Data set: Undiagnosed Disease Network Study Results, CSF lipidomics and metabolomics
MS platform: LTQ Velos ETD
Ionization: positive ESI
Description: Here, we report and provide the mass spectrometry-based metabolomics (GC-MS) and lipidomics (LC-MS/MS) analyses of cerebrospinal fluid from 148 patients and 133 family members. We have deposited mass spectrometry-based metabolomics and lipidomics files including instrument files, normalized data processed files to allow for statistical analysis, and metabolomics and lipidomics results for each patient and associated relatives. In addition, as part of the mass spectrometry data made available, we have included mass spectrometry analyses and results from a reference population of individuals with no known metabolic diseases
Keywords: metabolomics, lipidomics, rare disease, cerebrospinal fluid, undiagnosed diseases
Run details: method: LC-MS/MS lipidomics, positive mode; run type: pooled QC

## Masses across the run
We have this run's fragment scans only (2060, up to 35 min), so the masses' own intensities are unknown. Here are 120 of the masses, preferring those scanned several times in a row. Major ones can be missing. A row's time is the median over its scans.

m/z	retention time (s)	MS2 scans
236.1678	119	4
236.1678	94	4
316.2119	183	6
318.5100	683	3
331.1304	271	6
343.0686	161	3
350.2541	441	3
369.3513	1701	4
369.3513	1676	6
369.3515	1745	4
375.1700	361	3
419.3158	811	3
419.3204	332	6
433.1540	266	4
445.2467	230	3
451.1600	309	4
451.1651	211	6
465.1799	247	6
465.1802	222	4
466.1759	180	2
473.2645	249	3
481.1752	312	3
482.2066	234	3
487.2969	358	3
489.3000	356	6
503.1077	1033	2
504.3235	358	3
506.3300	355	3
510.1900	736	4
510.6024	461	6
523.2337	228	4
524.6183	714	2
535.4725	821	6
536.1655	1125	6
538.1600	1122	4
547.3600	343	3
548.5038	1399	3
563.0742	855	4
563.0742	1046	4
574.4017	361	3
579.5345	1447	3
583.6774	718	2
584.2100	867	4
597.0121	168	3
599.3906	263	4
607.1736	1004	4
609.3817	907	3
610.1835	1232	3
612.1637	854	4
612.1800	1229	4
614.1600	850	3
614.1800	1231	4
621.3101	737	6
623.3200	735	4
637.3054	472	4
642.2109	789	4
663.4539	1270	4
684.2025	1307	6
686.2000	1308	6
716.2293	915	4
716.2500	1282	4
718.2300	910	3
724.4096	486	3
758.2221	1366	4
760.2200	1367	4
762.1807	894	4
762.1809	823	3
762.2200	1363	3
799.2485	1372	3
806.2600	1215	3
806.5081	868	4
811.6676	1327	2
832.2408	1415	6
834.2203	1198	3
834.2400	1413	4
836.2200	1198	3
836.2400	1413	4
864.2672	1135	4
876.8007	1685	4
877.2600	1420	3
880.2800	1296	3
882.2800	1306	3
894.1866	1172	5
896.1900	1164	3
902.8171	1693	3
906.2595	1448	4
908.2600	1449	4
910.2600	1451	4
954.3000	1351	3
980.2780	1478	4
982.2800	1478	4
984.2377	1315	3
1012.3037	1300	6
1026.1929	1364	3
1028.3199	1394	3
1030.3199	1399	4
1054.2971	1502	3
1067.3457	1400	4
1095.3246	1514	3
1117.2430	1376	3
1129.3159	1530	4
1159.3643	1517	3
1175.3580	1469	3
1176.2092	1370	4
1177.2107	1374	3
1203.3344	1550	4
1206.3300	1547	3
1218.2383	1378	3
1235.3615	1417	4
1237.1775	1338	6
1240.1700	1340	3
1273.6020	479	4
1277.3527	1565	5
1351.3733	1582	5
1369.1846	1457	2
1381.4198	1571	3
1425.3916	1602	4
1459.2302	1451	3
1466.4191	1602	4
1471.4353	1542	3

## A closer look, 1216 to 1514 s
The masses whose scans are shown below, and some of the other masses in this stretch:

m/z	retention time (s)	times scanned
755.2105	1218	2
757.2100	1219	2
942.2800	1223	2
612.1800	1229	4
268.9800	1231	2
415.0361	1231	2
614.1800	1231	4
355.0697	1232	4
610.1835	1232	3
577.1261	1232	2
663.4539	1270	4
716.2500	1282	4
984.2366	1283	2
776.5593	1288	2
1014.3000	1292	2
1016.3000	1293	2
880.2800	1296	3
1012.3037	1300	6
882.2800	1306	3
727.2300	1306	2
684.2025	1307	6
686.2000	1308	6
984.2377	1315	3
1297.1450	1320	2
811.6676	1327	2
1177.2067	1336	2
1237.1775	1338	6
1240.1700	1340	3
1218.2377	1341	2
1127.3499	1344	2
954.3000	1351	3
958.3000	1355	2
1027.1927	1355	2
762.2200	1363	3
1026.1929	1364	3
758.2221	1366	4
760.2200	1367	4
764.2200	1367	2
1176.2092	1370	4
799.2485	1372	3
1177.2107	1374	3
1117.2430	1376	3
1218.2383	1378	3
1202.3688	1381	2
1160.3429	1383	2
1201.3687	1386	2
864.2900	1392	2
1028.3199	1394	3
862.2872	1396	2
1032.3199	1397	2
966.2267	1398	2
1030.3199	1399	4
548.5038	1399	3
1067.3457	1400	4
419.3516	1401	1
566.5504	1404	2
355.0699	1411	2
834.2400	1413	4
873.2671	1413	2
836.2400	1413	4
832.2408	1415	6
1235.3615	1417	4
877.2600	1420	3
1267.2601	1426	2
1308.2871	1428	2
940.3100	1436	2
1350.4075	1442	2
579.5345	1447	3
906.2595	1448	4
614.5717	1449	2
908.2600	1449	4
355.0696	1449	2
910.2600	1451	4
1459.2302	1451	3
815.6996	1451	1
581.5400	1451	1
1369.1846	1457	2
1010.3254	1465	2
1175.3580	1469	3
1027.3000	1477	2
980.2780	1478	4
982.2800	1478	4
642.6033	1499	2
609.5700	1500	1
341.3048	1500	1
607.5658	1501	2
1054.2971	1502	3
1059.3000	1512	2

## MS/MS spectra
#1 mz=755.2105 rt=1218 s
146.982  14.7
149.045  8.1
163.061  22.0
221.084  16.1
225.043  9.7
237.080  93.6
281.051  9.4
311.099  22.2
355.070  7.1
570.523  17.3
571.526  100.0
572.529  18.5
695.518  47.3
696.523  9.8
Small ions: 163.061 C6H11O5+, 149.045 C5H9O5+.

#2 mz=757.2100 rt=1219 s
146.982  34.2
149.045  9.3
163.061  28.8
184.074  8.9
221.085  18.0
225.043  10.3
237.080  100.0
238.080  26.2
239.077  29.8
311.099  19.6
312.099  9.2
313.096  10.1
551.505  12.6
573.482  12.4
Small ions: 163.061 C6H11O5+, 149.045 C5H9O5+.

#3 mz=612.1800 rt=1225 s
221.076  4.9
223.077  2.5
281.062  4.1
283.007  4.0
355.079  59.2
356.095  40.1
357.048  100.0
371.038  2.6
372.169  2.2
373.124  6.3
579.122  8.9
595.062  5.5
Likely siloxane background ion. A better scan would help confirm this. Confidence 0.92.

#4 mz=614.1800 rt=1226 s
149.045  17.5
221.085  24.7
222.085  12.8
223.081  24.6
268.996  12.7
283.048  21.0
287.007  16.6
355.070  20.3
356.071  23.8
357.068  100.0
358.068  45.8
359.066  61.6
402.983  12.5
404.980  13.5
Small ions: 149.045 C5H9O5+.

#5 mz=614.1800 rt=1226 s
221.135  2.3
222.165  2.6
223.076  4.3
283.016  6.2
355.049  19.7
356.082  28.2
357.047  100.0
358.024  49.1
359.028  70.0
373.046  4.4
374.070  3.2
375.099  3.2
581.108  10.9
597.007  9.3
Candidate ion formulas, none certain: C29H32N3O10S+ 0.17.

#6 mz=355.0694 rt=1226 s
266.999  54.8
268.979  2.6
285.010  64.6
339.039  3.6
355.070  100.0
Likely siloxane background ion. Confidence 0.95.

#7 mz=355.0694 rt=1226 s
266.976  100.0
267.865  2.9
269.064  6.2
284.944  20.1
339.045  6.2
Likely siloxane background ion. A better scan would help confirm this. Confidence 0.93.

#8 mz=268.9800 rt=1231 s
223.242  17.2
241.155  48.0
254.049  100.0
Likely inorganic or metal-containing ion. A better scan would help confirm this. Confidence 0.78.

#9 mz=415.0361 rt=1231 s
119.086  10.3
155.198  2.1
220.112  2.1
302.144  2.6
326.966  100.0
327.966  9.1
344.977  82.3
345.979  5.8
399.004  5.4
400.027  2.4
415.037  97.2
Likely inorganic or metal-containing ion. Confidence 0.80.

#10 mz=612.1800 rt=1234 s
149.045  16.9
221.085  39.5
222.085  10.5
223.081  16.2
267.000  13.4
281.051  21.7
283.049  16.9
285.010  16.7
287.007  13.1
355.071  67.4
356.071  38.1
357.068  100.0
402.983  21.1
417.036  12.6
Small ions: 149.045 C5H9O5+.

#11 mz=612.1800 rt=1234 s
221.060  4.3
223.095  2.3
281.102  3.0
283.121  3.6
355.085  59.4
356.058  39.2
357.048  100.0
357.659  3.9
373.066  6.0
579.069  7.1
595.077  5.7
Likely siloxane background ion. A better scan would help confirm this. Confidence 0.80.

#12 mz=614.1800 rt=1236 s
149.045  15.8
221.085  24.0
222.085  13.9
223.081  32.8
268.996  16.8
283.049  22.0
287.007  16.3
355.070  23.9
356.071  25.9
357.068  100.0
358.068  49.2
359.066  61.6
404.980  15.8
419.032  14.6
Small ions: 149.045 C5H9O5+.

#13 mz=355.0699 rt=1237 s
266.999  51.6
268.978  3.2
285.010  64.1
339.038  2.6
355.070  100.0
Likely siloxane background ion. Confidence 0.95.

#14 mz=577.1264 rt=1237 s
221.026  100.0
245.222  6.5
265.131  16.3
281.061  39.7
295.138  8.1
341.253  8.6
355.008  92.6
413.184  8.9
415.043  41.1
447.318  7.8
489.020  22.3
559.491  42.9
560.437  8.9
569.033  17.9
Likely siloxane background ion. A better scan would help confirm this. Confidence 0.92.

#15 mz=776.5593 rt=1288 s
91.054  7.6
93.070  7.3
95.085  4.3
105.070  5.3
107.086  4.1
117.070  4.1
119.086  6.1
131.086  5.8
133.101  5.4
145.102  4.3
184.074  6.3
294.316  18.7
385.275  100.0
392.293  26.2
Ion formula C45H79NO7P+; adduct and structure open. Confidence 1.00.
Annotated peaks:
392.293 C20H43NO4P+
385.275 C25H37O3+
294.316 C20H40N+
184.074 C5H15NO4P+
145.102 C11H13+
133.101 C10H13+
131.086 C10H11+
119.086 C9H11+
117.070 C9H9+
107.086 C8H11+
105.070 C8H9+
95.085 C7H11+
93.070 C7H9+
91.054 C7H7+

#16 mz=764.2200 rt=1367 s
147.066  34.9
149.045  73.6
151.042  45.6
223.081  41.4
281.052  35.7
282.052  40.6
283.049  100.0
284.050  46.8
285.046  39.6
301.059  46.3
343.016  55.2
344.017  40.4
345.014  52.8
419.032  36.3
Small ions: 149.045 C5H9O5+, 147.066 C6H11O4+.

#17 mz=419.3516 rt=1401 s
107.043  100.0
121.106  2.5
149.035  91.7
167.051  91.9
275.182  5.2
Best ion formula, uncertain: C27H47O3+. A better scan would help confirm this. Much of the strong signal is not assigned to this ion.

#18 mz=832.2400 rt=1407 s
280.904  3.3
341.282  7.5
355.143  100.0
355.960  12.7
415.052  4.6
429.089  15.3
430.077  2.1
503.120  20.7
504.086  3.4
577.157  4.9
Likely siloxane background ion. A better scan would help confirm this. Confidence 0.93.

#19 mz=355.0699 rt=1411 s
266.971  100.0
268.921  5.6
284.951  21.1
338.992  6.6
Likely siloxane background ion. A better scan would help confirm this. Confidence 0.93.

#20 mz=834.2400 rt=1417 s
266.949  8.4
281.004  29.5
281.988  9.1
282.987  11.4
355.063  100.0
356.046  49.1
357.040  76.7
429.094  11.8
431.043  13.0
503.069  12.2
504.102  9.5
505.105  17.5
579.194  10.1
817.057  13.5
Likely siloxane background ion. A better scan would help confirm this. Confidence 0.93.

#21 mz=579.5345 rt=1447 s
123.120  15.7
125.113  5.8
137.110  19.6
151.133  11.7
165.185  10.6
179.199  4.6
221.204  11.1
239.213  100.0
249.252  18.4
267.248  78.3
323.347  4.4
Ion formula C37H71O4+; adduct and structure open. A better scan would help confirm this.

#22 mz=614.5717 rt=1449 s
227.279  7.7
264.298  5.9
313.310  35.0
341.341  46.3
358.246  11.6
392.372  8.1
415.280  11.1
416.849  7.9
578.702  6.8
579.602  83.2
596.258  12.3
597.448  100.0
Best ion formula, uncertain: C37H76NO5+. A better scan would help confirm this.

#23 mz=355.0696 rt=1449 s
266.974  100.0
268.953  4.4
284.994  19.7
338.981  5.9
Likely inorganic or metal-containing ion. Confidence 0.80.

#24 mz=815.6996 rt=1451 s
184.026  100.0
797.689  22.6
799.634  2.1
Tentatively the lipid SM 42:1;O2 (C47H96N2O6P, [M]+). A better scan would help confirm this. Confidence 0.62.
Annotated peaks:
797.689 C47H94N2O5P+ loss of H2O

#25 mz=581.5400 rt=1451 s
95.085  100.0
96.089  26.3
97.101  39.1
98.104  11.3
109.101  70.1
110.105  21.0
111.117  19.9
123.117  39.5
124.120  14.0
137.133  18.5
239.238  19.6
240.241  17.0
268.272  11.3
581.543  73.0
Small ions: 137.133 C10H17+, 123.117 C9H15+, 111.117 C8H15+, 109.101 C8H13+, 97.101 C7H13+, 95.085 C7H11+. Candidate ion formulas, none certain: C39H69N2O+ 0.36.

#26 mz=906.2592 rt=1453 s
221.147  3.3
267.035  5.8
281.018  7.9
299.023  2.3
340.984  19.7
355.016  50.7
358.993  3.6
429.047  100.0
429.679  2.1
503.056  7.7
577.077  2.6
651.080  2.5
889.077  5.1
Likely siloxane background ion. A better scan would help confirm this. Confidence 0.93.

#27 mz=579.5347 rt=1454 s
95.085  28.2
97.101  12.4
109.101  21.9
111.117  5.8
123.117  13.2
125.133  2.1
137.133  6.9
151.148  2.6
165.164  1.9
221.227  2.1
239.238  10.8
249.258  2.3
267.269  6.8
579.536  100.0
Ion formula C37H71O4+; adduct and structure open. Confidence 1.00. Likely class: Glycerolipids.
Annotated peaks:
579.536 C37H71O4+ precursor
267.269 C18H35O+
249.258 C18H33+
239.238 C16H31O+
221.227 C16H29+
165.164 C12H21+
151.148 C11H19+
137.133 C10H17+
125.133 C9H17+
123.117 C9H15+
111.117 C8H15+
109.101 C8H13+
97.101 C7H13+
95.085 C7H11+

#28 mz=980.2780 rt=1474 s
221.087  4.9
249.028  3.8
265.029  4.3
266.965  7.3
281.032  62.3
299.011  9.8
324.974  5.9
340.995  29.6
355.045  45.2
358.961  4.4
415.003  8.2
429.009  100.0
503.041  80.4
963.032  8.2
Likely siloxane background ion. A better scan would help confirm this. Confidence 0.93.

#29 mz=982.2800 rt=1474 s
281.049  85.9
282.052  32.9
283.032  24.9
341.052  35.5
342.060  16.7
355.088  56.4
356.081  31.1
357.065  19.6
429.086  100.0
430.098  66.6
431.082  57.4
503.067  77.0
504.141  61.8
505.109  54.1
Likely siloxane background ion. A better scan would help confirm this. Confidence 0.93.

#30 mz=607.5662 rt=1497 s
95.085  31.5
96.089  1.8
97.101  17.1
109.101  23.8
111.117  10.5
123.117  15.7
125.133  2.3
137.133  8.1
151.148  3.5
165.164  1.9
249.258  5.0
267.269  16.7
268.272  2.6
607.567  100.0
Ion formula C39H75O4+; adduct and structure open. Confidence 1.00. Likely class: Glycerolipids.
Annotated peaks:
607.567 C39H75O4+ precursor
267.269 C18H35O+
249.258 C18H33+
165.164 C12H21+
151.148 C11H19+
137.133 C10H17+
125.133 C9H17+
123.117 C9H15+
111.117 C8H15+
109.101 C8H13+
97.101 C7H13+
95.085 C7H11+

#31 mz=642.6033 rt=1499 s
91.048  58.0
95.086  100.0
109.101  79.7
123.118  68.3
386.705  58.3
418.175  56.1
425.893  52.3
Ion C39H80NO5+, likely [M+NH4]+ of C39H76O5; structure open. Confidence 0.93. Likely class: Glycerolipids.
Annotated peaks:
123.118 C9H15+
109.101 C8H13+
95.086 C7H11+

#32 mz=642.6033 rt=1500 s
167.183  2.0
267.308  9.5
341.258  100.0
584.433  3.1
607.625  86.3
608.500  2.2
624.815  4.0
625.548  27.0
Best ion formula, uncertain: C39H80NO5+.

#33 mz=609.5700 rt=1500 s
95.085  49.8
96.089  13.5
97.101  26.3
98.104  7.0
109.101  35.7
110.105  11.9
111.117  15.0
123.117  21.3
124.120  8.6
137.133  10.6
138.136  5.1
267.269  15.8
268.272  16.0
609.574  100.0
Small ions: 137.133 C10H17+, 123.117 C9H15+, 111.117 C8H15+, 109.101 C8H13+, 97.101 C7H13+, 95.085 C7H11+. Candidate ion formulas, none certain: C41H73N2O+ 0.14.

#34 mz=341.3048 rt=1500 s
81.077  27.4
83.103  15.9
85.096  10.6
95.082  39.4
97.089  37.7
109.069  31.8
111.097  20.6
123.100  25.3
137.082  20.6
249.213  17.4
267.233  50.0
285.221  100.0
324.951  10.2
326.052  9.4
Best ion formula, uncertain: C21H41O3+. A better scan would help confirm this.

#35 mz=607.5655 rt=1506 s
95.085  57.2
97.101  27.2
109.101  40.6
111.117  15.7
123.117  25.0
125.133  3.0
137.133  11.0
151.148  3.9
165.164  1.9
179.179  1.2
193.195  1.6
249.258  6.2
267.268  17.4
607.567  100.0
Ion formula C39H75O4+; adduct and structure open. Confidence 1.00. Likely class: Glycerolipids.
Annotated peaks:
607.567 C39H75O4+ precursor
267.268 C18H35O+
249.258 C18H33+
151.148 C11H19+
137.133 C10H17+
125.133 C9H17+
123.117 C9H15+
111.117 C8H15+
109.101 C8H13+
97.101 C7H13+
95.085 C7H11+

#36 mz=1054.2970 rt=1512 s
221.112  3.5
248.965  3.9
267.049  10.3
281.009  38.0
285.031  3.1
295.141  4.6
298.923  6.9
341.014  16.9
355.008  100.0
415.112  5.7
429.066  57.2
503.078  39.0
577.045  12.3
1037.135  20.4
Likely siloxane background ion. A better scan would help confirm this. Confidence 0.93.

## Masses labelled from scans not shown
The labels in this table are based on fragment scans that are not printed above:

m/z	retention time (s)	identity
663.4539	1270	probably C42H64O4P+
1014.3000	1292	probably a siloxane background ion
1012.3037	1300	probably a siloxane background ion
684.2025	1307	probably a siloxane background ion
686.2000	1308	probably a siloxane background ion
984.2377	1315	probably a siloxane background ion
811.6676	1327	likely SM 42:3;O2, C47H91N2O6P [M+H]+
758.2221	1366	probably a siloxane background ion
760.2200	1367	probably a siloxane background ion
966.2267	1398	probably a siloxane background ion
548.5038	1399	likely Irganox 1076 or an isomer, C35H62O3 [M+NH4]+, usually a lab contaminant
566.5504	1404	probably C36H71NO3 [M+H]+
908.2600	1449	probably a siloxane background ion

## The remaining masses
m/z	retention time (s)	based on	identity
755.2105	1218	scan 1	unknown
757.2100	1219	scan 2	unknown
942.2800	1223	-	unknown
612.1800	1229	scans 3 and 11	probably a siloxane background ion
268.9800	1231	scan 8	probably an inorganic or metal-containing ion
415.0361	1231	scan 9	probably an inorganic or metal-containing ion
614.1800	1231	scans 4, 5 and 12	unknown
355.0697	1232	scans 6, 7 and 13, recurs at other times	probably a siloxane background ion (perhaps background, or a peak's tail)
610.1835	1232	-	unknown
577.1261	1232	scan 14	probably a siloxane background ion
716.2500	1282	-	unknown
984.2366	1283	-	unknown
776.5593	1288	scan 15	C45H79NO7P+
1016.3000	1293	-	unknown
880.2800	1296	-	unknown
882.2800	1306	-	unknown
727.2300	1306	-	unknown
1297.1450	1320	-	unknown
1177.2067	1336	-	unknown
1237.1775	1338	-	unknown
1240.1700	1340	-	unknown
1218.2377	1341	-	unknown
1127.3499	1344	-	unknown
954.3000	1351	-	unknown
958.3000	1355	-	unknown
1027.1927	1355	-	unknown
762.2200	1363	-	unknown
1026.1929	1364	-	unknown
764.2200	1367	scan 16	unknown
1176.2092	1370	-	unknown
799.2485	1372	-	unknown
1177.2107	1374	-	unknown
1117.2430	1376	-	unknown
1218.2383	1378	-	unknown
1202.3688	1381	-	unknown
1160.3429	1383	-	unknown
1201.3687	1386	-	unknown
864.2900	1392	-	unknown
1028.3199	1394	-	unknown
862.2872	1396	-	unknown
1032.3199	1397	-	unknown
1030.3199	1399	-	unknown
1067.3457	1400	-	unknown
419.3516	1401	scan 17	tentatively C27H47O3+ (the spectrum may be mixed)
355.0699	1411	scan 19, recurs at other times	probably a siloxane background ion (perhaps background, or a peak's tail)
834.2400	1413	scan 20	probably a siloxane background ion
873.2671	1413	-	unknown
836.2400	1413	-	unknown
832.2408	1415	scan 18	probably a siloxane background ion
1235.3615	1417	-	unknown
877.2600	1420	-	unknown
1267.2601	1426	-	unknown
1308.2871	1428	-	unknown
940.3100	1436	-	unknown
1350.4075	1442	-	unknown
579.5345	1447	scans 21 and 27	probably C37H71O4+
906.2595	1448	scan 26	probably a siloxane background ion
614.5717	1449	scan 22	tentatively C37H76NO5+
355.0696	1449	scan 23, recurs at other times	probably an inorganic or metal-containing ion (perhaps background, or a peak's tail)
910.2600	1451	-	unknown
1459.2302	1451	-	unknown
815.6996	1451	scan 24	tentatively SM 42:1;O2, C47H96N2O6P [M]+
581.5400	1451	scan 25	unknown
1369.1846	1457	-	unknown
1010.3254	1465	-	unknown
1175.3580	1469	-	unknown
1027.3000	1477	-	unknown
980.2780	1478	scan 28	probably a siloxane background ion
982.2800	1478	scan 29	probably a siloxane background ion
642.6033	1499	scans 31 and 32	probably C39H76O5 [M+NH4]+
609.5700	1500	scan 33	unknown
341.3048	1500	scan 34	tentatively C21H41O3+
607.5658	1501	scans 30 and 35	C39H75O4+
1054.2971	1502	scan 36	probably a siloxane background ion
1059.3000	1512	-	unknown